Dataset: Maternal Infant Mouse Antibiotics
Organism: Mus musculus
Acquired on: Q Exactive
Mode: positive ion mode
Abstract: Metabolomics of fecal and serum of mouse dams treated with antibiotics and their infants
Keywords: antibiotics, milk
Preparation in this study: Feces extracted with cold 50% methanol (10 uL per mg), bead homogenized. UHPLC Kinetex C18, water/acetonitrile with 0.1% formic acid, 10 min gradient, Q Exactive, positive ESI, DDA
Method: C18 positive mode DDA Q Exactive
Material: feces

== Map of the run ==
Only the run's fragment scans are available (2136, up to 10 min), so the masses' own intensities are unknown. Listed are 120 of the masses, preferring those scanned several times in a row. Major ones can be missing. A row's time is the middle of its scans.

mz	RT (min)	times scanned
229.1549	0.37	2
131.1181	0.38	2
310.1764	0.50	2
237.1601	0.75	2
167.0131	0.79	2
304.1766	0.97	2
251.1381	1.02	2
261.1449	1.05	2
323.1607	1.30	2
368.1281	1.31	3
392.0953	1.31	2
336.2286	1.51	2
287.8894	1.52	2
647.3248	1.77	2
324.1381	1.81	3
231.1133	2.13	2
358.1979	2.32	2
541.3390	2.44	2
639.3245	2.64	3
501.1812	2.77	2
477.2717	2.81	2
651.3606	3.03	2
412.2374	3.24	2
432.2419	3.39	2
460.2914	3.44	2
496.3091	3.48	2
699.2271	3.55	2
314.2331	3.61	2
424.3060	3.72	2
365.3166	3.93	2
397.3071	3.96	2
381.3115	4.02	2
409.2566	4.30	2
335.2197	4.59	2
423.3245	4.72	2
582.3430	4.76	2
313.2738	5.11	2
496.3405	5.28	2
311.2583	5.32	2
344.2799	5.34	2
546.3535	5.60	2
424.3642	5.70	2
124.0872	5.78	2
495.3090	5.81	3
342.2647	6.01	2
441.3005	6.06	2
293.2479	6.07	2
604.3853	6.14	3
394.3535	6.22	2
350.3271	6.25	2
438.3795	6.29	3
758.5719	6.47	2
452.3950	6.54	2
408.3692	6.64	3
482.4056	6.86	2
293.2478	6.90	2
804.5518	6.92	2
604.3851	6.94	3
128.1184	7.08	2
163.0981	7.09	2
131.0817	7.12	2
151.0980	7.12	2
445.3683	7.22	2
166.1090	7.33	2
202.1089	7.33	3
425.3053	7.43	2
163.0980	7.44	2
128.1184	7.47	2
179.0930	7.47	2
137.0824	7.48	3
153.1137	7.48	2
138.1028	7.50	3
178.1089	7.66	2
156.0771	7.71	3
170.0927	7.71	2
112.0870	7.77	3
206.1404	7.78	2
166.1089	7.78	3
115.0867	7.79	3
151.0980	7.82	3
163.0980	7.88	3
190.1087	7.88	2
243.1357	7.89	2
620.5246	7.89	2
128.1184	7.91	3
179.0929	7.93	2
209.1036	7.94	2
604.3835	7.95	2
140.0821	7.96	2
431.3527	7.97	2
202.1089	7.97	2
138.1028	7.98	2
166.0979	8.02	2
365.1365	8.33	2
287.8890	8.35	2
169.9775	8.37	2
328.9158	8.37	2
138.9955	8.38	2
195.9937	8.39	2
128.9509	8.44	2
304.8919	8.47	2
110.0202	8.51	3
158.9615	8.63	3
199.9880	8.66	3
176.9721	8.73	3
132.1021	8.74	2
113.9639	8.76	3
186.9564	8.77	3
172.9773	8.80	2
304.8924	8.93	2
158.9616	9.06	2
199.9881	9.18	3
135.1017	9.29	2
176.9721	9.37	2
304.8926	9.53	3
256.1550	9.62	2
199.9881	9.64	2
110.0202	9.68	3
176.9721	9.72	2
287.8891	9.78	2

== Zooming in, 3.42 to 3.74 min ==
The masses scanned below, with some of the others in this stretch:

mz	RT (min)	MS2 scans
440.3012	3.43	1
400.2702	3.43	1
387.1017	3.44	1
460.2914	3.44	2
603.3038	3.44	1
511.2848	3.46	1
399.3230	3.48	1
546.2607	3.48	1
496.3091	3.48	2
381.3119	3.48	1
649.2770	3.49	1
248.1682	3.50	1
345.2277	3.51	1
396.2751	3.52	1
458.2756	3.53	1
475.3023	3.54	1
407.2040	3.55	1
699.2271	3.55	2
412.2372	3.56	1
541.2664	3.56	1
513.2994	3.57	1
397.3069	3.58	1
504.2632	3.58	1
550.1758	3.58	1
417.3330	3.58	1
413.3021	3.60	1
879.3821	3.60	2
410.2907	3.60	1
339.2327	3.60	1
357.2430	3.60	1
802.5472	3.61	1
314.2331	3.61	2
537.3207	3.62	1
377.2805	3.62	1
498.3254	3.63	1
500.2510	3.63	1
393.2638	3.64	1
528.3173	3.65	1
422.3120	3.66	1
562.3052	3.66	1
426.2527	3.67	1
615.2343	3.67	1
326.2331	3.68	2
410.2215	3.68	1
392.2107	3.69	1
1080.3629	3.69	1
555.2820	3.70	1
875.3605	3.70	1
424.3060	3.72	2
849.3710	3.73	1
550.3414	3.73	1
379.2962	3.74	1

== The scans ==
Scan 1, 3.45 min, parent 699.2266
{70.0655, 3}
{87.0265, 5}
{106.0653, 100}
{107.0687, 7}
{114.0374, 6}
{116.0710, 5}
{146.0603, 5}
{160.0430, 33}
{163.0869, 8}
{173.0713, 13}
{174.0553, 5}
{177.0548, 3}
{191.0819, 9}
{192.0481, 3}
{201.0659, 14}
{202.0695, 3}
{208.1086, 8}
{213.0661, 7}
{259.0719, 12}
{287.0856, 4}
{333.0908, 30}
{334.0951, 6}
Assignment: Composition C32H39N6O8S2+; not identified further. (p = 0.99). Class: Peptidomimetics.
Peak formulas, by exact mass: 87.0265 C4H7S+; 106.0653 C7H8N+; 114.0374 C5H8NS+; 116.0710 C5H10NO2+; 146.0603 C9H8NO+; 160.0430 C6H10NO2S+; 163.0869 C9H11N2O+; 173.0713 C10H9N2O+; 174.0553 C10H8NO2+; 191.0819 C10H11N2O2+; 208.1086 C10H14N3O2+

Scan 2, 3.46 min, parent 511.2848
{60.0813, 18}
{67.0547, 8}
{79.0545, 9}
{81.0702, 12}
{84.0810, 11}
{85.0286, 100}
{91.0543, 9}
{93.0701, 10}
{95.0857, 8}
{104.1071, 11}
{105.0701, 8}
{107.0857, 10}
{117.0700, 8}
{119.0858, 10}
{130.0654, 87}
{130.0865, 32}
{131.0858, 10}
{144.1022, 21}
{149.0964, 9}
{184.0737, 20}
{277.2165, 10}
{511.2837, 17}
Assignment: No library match. Tentative formulas, best first: C26H43N2O6S+, score 0.55. Assuming C26H43N2O6S+: fragment formulas: 277.2165 C18H29O2+, 149.0964 C10H13O+, 144.1022 C7H14NO2+, 131.0858 C10H11+, 130.0865 C6H12NO2+, 130.0654 C9H8N+, 119.0858 C9H11+, 117.0700 C9H9+, 107.0857 C8H11+, 105.0701 C8H9+, 104.1071 C5H14NO+, 95.0857 C7H11+, 93.0701 C7H9+, 91.0543 C7H7+, 85.0286 C4H5O2+, 84.0810 C5H10N+, 81.0702 C6H9+, 79.0545 C6H7+, 67.0547 C5H7+, 60.0813 C3H10N+.

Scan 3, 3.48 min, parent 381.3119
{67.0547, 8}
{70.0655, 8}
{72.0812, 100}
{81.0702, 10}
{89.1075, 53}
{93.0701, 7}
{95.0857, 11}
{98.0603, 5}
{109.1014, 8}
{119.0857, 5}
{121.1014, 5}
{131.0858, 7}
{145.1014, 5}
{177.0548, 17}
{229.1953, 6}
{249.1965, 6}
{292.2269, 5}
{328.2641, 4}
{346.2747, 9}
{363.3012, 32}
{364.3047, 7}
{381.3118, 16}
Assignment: Composition C22H41N2O3+; not identified further. (p = 1.00).
Peak formulas, by exact mass: 67.0547 C5H7+; 70.0655 C4H8N+; 72.0812 C4H10N+; 81.0702 C6H9+; 89.1075 C4H13N2+; 93.0701 C7H9+; 95.0857 C7H11+; 98.0603 C5H8NO+; 109.1014 C8H13+; 119.0857 C9H11+; 121.1014 C9H13+; 131.0858 C10H11+; 145.1014 C11H13+; 177.0548 C10H9O3+; 249.1965 C15H25N2O+; 292.2269 C18H30NO2+; 328.2641 C22H34NO+; 346.2747 C22H36NO2+; 363.3012 C22H39N2O2+; 381.3118 precursor

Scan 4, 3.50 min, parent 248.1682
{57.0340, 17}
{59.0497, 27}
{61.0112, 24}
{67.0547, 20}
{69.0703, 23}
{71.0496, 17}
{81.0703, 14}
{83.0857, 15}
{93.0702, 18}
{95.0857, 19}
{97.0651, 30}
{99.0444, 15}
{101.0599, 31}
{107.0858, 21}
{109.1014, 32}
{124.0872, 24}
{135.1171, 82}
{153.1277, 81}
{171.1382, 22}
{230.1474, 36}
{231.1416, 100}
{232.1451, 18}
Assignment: Composition C12H26NO2S+; not identified further. (p = 0.98).
Peak formulas, by exact mass: 57.0340 C3H5O+; 59.0497 C3H7O+; 61.0112 C2H5S+; 67.0547 C5H7+; 69.0703 C5H9+; 71.0496 C4H7O+; 81.0703 C6H9+; 83.0857 C6H11+; 93.0702 C7H9+; 95.0857 C7H11+; 97.0651 C6H9O+; 99.0444 C5H7O2+; 101.0599 C5H9O2+; 107.0858 C8H11+; 109.1014 C8H13+; 135.1171 C10H15+; 153.1277 C10H17O+; 171.1382 C10H19O2+; 231.1416 C12H23O2S+

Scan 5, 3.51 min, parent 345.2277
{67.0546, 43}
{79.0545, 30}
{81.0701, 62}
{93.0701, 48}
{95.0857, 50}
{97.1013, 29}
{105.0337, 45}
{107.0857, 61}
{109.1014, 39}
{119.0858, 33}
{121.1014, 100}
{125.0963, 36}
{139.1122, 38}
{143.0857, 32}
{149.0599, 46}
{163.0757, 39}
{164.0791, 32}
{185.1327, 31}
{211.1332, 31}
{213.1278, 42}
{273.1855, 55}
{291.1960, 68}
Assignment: Likely formula C18H32O6 ([M+H]+, ion C18H33O6+). (p = 0.93).
Ranked candidates for C18H32O6 [M+H]+: 0.13 delta14-9-PhytoF, CCC(O)C=CC(O)C1CC(O)C(CCCCCCCC(=O)O)O1; 0.08 FA 18:2+4O, CCC(O)C1CC(O)C(C=CC(O)CCCCCCCC(=O)O)O1; 0.06 delta10-13-PhytoF, CCC1OC(C(O)C=CC(O)CCCCCCCC(=O)O)CC1O; 0.04 delta14-10-PhytoF, CCC(O)C=CC1OC(C(O)CCCCCCCC(=O)O)CC1O; 0.69 none of these
Peak formulas, by exact mass: 67.0546 C5H7+; 79.0545 C6H7+; 81.0701 C6H9+; 93.0701 C7H9+; 95.0857 C7H11+; 97.1013 C7H13+; 105.0337 C7H5O+; 107.0857 C8H11+; 109.1014 C8H13+; 119.0858 C9H11+; 121.1014 C9H13+; 125.0963 C8H13O+; 139.1122 C9H15O+; 143.0857 C11H11+; 149.0599 C9H9O2+; 163.0757 C10H11O2+; 185.1327 C14H17+; 211.1332 C12H19O3+; 213.1278 C15H17O+; 273.1855 C18H25O2+; 291.1960 C18H27O3+

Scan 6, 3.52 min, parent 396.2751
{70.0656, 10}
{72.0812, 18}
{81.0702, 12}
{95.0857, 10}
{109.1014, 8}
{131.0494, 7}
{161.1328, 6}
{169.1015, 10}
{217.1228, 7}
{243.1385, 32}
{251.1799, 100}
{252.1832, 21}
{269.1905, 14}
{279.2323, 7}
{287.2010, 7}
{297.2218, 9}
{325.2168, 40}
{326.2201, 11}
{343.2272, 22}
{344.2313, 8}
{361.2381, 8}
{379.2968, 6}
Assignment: Likely formula C22H34O5 ([M+NH4]+, ion C22H38NO5+). (p = 0.99). Class: Steroids and steroid derivatives.
Peak formulas, by exact mass: 81.0702 C6H9+; 95.0857 C7H11+; 109.1014 C8H13+; 131.0494 C9H7O+; 161.1328 C12H17+; 169.1015 C13H13+; 217.1228 C14H17O2+; 251.1799 C19H23+; 269.1905 C19H25O+; 279.2323 C18H31O2+; 287.2010 C19H27O2+; 297.2218 C21H29O+; 325.2168 C22H29O2+; 343.2272 C22H31O3+; 361.2381 C22H33O4+

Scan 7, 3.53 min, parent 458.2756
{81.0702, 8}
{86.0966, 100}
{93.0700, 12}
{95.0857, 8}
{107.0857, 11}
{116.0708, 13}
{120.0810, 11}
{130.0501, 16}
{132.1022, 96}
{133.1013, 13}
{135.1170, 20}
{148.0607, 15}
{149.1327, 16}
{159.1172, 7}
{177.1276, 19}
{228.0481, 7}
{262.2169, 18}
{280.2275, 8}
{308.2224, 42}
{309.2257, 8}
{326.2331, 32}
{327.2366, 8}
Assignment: Composition C23H40NO8+; not identified further. (p = 0.98). Class: Carboxylic acids and derivatives.
Peak formulas, by exact mass: 81.0702 C6H9+; 86.0966 C5H12N+; 93.0700 C7H9+; 95.0857 C7H11+; 107.0857 C8H11+; 116.0708 C5H10NO2+; 120.0810 C8H10N+; 130.0501 C5H8NO3+; 132.1022 C6H14NO2+; 133.1013 C10H13+; 135.1170 C10H15+; 148.0607 C5H10NO4+; 149.1327 C11H17+; 159.1172 C12H15+; 177.1276 C12H17O+; 262.2169 C17H28NO+; 280.2275 C17H30NO2+; 308.2224 C18H30NO3+; 326.2331 C18H32NO4+

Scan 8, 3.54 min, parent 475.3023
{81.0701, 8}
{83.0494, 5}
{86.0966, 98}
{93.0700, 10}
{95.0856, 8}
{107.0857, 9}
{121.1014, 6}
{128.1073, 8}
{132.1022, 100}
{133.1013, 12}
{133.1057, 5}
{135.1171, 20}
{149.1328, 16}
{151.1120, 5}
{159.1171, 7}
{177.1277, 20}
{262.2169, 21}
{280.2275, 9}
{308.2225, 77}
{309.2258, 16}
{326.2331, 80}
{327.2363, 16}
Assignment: Likely formula C23H39NO8 ([M+NH4]+, ion C23H43N2O8+). (p = 0.92). Class: Carboxylic acids and derivatives.
Ranked candidates for C23H39NO8 [M+NH4]+: 0.10 CCC=CCC1C(CC(=O)NC(C(=O)O)C(C)CC)CCC1OC1OCC(O)C(O)C1O (in silico); 0.90 none of these
Peak formulas, by exact mass: 81.0701 C6H9+; 83.0494 C5H7O+; 86.0966 C5H12N+; 93.0700 C7H9+; 95.0856 C7H11+; 107.0857 C8H11+; 121.1014 C9H13+; 128.1073 C7H14NO+; 132.1022 C6H14NO2+; 133.1013 C10H13+; 135.1171 C10H15+; 149.1328 C11H17+; 151.1120 C10H15O+; 159.1171 C12H15+; 177.1277 C12H17O+; 262.2169 C17H28NO+; 280.2275 C17H30NO2+; 308.2225 C18H30NO3+; 326.2331 C18H32NO4+

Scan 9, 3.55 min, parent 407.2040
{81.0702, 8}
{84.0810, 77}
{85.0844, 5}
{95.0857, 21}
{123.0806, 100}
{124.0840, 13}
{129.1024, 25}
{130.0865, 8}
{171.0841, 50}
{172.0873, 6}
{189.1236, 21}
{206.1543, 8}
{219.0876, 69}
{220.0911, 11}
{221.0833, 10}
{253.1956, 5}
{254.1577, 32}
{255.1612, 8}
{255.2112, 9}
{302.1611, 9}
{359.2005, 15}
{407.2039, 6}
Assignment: Likely formula C18H34N2O4S2 ([M+H]+, ion C18H35N2O4S2+). (p = 0.91). Class: Carboxylic acids and derivatives.
Ranked candidates for C18H34N2O4S2 [M+H]+: 0.12 CSCCC(CCCCC(=O)NCCCCC(NC(C)=O)C(=O)O)SC (in silico); 0.88 none of these
Peak formulas, by exact mass: 81.0702 C6H9+; 84.0810 C5H10N+; 95.0857 C7H11+; 123.0806 C8H11O+; 129.1024 C6H13N2O+; 130.0865 C6H12NO2+; 171.0841 C9H15OS+; 189.1236 C8H17N2O3+; 206.1543 C13H20NO+; 219.0876 C10H19OS2+; 254.1577 C14H24NOS+; 302.1611 C15H28NOS2+; 359.2005 C17H31N2O4S+; 407.2039 precursor

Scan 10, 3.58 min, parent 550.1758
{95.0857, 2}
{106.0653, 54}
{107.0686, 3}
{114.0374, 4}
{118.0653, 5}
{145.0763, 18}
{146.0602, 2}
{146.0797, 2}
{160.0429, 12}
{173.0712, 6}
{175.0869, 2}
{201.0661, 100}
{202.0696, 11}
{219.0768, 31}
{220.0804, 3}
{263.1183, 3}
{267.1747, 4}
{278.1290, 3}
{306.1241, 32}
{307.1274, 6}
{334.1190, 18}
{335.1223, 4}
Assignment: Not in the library, but it fragments like Apalcillin (CC1(C)SC2C(NC(=O)C(NC(=O)c3cnc4cccnc4c3O)c3ccccc3)C(=O)N2C1C(=O)O) offset by +28.0313 = +C2H4. Ion C27H28N5O6S+, neutral C27H27N5O6S. Treat the relationship as a lead only.
Peak formulas, by exact mass: 106.0653 C7H8N+; 114.0374 C5H8NS+; 118.0653 C8H8N+; 160.0429 C6H10NO2S+; 173.0712 C10H9N2O+; 219.0768 C11H11N2O3+

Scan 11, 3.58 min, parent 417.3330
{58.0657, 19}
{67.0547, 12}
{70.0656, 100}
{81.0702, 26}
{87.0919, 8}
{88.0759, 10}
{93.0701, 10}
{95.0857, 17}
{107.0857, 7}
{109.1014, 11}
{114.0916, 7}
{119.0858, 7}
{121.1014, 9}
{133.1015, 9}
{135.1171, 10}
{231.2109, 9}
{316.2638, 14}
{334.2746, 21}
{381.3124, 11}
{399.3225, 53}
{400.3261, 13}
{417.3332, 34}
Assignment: Ion formula probably C22H45N2O5+. Another ion of the same compound would help confirm this. (p = 0.51).
Peak formulas, by exact mass: 58.0657 C3H8N+; 67.0547 C5H7+; 70.0656 C4H8N+; 81.0702 C6H9+; 87.0919 C4H11N2+; 88.0759 C4H10NO+; 93.0701 C7H9+; 95.0857 C7H11+; 107.0857 C8H11+; 109.1014 C8H13+; 114.0916 C6H12NO+; 119.0858 C9H11+; 121.1014 C9H13+; 133.1015 C10H13+; 135.1171 C10H15+; 316.2638 C21H34NO+; 334.2746 C21H36NO2+; 381.3124 C22H41N2O3+; 399.3225 C22H43N2O4+; 417.3332 precursor

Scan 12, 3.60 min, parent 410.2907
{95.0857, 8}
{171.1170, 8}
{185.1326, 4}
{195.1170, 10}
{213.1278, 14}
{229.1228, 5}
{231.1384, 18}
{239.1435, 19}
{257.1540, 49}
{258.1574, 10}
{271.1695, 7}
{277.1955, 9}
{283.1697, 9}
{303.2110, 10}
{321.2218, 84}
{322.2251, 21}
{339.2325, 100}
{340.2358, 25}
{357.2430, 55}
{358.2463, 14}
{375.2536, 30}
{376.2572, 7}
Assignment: Likely formula C23H36O5 ([M+NH4]+, ion C23H40NO5+). (p = 0.96). Class: Steroids and steroid derivatives.
Ranked candidates for C23H36O5 [M+NH4]+: 0.48 CC(CC(=O)O)C1CCC2C3C(=O)CC4CC(O)CCC4(C)C3CC(O)C12C; 0.05 CC12CCC(O)CC1CC(=O)C1C2CC(O)C2(C)C(CCCC(=O)O)CCC12; 0.04 CC(CCC(=O)O)C1CCC2C3C(O)CC4CC(O)CCC4(C)C3CC3OC312; 0.43 none of these
Peak formulas, by exact mass: 95.0857 C7H11+; 171.1170 C13H15+; 185.1326 C14H17+; 195.1170 C15H15+; 213.1278 C15H17O+; 277.1955 C21H25+; 321.2218 C23H29O+; 339.2325 C23H31O2+; 357.2430 C23H33O3+; 375.2536 C23H35O4+

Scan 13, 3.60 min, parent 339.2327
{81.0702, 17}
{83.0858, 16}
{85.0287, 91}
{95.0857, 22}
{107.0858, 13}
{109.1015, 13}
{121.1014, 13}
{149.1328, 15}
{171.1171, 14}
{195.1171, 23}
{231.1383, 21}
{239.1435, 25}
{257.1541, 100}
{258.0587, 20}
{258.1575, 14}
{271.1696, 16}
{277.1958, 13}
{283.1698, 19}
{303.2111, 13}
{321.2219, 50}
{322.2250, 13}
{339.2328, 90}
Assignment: Ion formula probably C23H31O2+. Another ion of the same compound would help confirm this. (p = 0.89).
Peak formulas, by exact mass: 81.0702 C6H9+; 83.0858 C6H11+; 85.0287 C4H5O2+; 95.0857 C7H11+; 107.0858 C8H11+; 109.1015 C8H13+; 121.1014 C9H13+; 149.1328 C11H17+; 171.1171 C13H15+; 195.1171 C15H15+; 231.1383 C15H19O2+; 239.1435 C17H19O+; 257.1541 C17H21O2+; 271.1696 C18H23O2+; 277.1958 C21H25+; 283.1698 C19H23O2+; 303.2111 C23H27+; 321.2219 C23H29O+; 339.2328 precursor

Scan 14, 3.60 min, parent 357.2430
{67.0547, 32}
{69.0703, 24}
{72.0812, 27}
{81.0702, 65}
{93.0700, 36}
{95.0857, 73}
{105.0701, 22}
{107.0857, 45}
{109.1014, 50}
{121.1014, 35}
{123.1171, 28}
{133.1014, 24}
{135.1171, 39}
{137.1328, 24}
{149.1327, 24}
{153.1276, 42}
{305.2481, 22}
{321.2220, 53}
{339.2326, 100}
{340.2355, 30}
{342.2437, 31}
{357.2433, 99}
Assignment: Elutes with scan 12, and together they fit one molecule, C23H36O5, as [M+NH4]+ there and [M+H-2H2O]+ here. So this ion is probably C23H33O3+.
Peak formulas, by exact mass: 67.0547 C5H7+; 69.0703 C5H9+; 81.0702 C6H9+; 93.0700 C7H9+; 95.0857 C7H11+; 105.0701 C8H9+; 107.0857 C8H11+; 109.1014 C8H13+; 121.1014 C9H13+; 123.1171 C9H15+; 133.1014 C10H13+; 135.1171 C10H15+; 137.1328 C10H17+; 149.1327 C11H17+; 153.1276 C10H17O+; 321.2220 C23H29O+; 339.2326 C23H31O2+; 357.2433 precursor

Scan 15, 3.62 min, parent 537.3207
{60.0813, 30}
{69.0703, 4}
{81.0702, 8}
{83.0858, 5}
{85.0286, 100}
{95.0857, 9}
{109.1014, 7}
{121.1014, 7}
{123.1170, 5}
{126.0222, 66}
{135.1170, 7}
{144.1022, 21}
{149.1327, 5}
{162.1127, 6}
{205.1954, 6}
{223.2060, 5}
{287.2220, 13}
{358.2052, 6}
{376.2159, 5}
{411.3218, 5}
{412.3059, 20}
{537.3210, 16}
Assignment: Likely formula C25H48N2O8S ([M+H]+, ion C25H49N2O8S+). (p = 0.99). Class: Fatty Acyls.
Ranked candidates for C25H48N2O8S [M+H]+: 0.21 C[N+](C)(C)CC(CC(=O)[O-])OC(=O)CCCCCCCCCCCCCCC(=O)NCCS(=O)(=O)O (in silico); 0.79 none of these
Peak formulas, by exact mass: 60.0813 C3H10N+; 69.0703 C5H9+; 81.0702 C6H9+; 83.0858 C6H11+; 85.0286 C4H5O2+; 95.0857 C7H11+; 109.1014 C8H13+; 121.1014 C9H13+; 123.1170 C9H15+; 126.0222 C2H8NO3S+; 135.1170 C10H15+; 144.1022 C7H14NO2+; 149.1327 C11H17+; 162.1127 C7H16NO3+; 205.1954 C15H25+; 223.2060 C15H27O+; 287.2220 C16H31O4+; 358.2052 C18H32NO4S+; 376.2159 C18H34NO5S+; 411.3218 C23H43N2O4+; 412.3059 C23H42NO5+; 537.3210 precursor

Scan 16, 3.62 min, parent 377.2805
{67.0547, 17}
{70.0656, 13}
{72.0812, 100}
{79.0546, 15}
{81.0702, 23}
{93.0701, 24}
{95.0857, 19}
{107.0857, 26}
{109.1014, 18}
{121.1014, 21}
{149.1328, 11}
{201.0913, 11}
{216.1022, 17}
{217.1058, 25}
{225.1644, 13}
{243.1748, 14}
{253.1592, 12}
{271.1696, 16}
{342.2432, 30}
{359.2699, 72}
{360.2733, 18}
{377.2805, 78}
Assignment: Composition C22H37N2O3+; not identified further. (p = 0.99).
Peak formulas, by exact mass: 67.0547 C5H7+; 70.0656 C4H8N+; 72.0812 C4H10N+; 79.0546 C6H7+; 81.0702 C6H9+; 93.0701 C7H9+; 95.0857 C7H11+; 107.0857 C8H11+; 109.1014 C8H13+; 121.1014 C9H13+; 149.1328 C11H17+; 201.0913 C13H13O2+; 243.1748 C17H23O+; 342.2432 C22H32NO2+; 359.2699 C22H35N2O2+; 377.2805 precursor

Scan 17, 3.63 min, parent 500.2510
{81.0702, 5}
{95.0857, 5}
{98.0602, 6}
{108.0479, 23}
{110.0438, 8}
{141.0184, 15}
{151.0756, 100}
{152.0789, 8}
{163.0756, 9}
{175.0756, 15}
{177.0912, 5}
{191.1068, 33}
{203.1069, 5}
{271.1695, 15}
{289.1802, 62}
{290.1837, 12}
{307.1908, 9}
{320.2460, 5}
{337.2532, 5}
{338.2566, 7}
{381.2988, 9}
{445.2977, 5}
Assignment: Likely formula C24H34O10 ([M+NH4]+, ion C24H38NO10+). (p = 0.96).
Peak formulas, by exact mass: 81.0702 C6H9+; 95.0857 C7H11+; 141.0184 C6H5O4+; 151.0756 C9H11O2+; 163.0756 C10H11O2+; 175.0756 C11H11O2+; 177.0912 C11H13O2+; 191.1068 C12H15O2+; 203.1069 C13H15O2+; 271.1695 C18H23O2+; 289.1802 C18H25O3+; 307.1908 C18H27O4+

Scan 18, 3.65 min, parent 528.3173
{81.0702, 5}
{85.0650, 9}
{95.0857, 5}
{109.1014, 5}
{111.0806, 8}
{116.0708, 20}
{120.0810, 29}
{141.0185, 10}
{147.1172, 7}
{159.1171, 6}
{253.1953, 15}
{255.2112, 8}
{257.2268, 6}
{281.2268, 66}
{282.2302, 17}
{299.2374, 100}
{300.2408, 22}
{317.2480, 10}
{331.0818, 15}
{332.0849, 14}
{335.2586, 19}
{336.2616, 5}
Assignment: Composition C27H46NO9+; not identified further. (p = 0.96). Class: Steroids and steroid derivatives.
Peak formulas, by exact mass: 81.0702 C6H9+; 85.0650 C5H9O+; 95.0857 C7H11+; 109.1014 C8H13+; 111.0806 C7H11O+; 141.0185 C6H5O4+; 147.1172 C11H15+; 159.1171 C12H15+; 253.1953 C19H25+; 255.2112 C19H27+; 257.2268 C19H29+; 281.2268 C21H29+; 299.2374 C21H31O+; 317.2480 C21H33O2+; 335.2586 C21H35O3+

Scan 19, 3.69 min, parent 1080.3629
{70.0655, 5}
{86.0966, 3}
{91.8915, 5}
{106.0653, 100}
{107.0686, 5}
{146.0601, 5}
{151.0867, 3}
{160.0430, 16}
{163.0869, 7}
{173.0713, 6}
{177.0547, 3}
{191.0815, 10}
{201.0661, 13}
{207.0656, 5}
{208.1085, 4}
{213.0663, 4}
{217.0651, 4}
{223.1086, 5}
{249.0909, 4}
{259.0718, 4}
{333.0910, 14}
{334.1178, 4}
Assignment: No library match. Formula: undetermined. By mass alone: 106.0653 C7H8N+, 70.0655 C4H8N+.

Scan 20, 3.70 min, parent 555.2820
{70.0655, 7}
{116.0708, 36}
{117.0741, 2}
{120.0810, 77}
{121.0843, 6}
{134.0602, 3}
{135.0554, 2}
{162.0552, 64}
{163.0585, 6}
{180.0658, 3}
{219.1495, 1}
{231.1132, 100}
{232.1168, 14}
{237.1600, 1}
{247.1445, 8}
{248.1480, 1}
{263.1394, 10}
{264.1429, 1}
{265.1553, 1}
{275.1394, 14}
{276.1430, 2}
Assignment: Ion formula probably C29H39N4O7+. (p = 0.87).
Peak formulas, by exact mass: 70.0655 C4H8N+; 116.0708 C5H10NO2+; 120.0810 C8H10N+; 162.0552 C9H8NO2+; 231.1132 C13H15N2O2+; 247.1445 C14H19N2O2+; 263.1394 C14H19N2O3+; 275.1394 C15H19N2O3+

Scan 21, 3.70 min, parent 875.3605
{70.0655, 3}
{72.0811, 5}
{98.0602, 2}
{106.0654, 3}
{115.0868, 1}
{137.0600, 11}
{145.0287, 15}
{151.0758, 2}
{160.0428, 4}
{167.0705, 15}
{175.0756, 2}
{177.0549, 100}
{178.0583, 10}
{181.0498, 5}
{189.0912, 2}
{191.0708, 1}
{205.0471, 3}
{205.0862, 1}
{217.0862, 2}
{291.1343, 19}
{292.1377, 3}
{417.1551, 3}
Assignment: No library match. Formula: undetermined. By mass alone: 167.0705 C9H11O3+, 137.0600 C8H9O2+.

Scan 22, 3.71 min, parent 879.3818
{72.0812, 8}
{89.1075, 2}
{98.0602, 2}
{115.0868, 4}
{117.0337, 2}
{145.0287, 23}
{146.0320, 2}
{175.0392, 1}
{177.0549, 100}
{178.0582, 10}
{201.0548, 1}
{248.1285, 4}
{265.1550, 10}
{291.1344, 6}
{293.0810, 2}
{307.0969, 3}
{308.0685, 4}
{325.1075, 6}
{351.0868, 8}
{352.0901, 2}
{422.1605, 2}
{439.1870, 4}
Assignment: Ion formula probably C48H55N4O12+. (p = 0.89).
Peak formulas, by exact mass: 72.0812 C4H10N+; 145.0287 C9H5O2+; 177.0549 C10H9O3+; 265.1550 C14H21N2O3+; 291.1344 C15H19N2O4+; 325.1075 C19H17O5+; 351.0868 C20H15O6+; 439.1870 C24H27N2O6+

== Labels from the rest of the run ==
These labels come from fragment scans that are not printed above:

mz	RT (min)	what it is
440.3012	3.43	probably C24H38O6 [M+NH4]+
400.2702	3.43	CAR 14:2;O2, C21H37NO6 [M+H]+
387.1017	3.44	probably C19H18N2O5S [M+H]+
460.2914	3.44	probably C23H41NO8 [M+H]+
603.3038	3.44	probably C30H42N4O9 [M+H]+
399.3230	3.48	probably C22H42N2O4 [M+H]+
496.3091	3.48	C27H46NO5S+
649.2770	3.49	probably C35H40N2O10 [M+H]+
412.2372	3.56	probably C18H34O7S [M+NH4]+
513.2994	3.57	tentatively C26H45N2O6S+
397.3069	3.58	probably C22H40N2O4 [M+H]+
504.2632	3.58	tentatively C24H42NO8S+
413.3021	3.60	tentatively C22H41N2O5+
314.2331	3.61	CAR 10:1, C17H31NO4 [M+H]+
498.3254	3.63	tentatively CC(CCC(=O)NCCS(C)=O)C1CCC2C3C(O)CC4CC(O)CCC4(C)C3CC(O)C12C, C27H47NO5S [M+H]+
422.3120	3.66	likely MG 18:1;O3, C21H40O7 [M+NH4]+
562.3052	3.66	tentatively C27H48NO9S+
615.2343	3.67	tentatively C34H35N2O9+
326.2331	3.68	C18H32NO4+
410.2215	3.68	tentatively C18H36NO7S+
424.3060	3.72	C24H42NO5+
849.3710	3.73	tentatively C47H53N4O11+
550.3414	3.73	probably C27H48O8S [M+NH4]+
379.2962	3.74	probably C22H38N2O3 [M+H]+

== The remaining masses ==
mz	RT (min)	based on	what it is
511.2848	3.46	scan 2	unassigned
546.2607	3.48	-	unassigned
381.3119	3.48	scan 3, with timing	probably [M+H-H2O]+ of the molecule that gives 399.3230 (C22H42N2O4)
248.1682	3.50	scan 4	C12H26NO2S+
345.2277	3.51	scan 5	probably C18H32O6 [M+H]+
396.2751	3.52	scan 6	probably C22H34O5 [M+NH4]+
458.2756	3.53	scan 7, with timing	probably [M+H]+ of the molecule that gives 475.3023 (C23H39NO8)
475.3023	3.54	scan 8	probably C23H39NO8 [M+NH4]+
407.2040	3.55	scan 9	probably C18H34N2O4S2 [M+H]+
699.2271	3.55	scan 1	C32H39N6O8S2+
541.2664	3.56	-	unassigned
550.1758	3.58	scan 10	C27H28N5O6S+
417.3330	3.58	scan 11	tentatively C22H45N2O5+
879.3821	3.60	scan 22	tentatively C48H55N4O12+
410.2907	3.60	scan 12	probably C23H36O5 [M+NH4]+
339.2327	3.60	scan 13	tentatively C23H31O2+
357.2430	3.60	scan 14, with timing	probably [M+H-2H2O]+ of the molecule that gives 410.2907 (C23H36O5)
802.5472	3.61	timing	probably [2M+NH4]+ of the molecule that gives 410.2907 (C23H36O5)
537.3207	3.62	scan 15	probably C25H48N2O8S [M+H]+
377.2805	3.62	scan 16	C22H37N2O3+
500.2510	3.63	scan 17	probably C24H34O10 [M+NH4]+
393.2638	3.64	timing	probably [M+H]+ of the molecule that gives 410.2907 (C23H36O5)
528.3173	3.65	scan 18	C27H46NO9+
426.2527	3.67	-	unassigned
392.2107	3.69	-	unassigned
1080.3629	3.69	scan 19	unassigned
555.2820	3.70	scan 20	tentatively C29H39N4O7+
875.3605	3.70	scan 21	unassigned

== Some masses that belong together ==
- At 3.48 min, 2 masses probably come from one molecule, C22H42N2O4: 399.3230 [M+H]+ and 381.3119 [M+H-H2O]+.
- At 3.54 min, 2 masses probably come from one molecule, C23H39NO8: 475.3023 [M+NH4]+ and 458.2756 [M+H]+.
- At 3.60 min, 4 masses probably come from one molecule, C23H36O5: 410.2907 [M+NH4]+, 393.2638 [M+H]+, 357.2430 [M+H-2H2O]+ and 802.5472 [2M+NH4]+.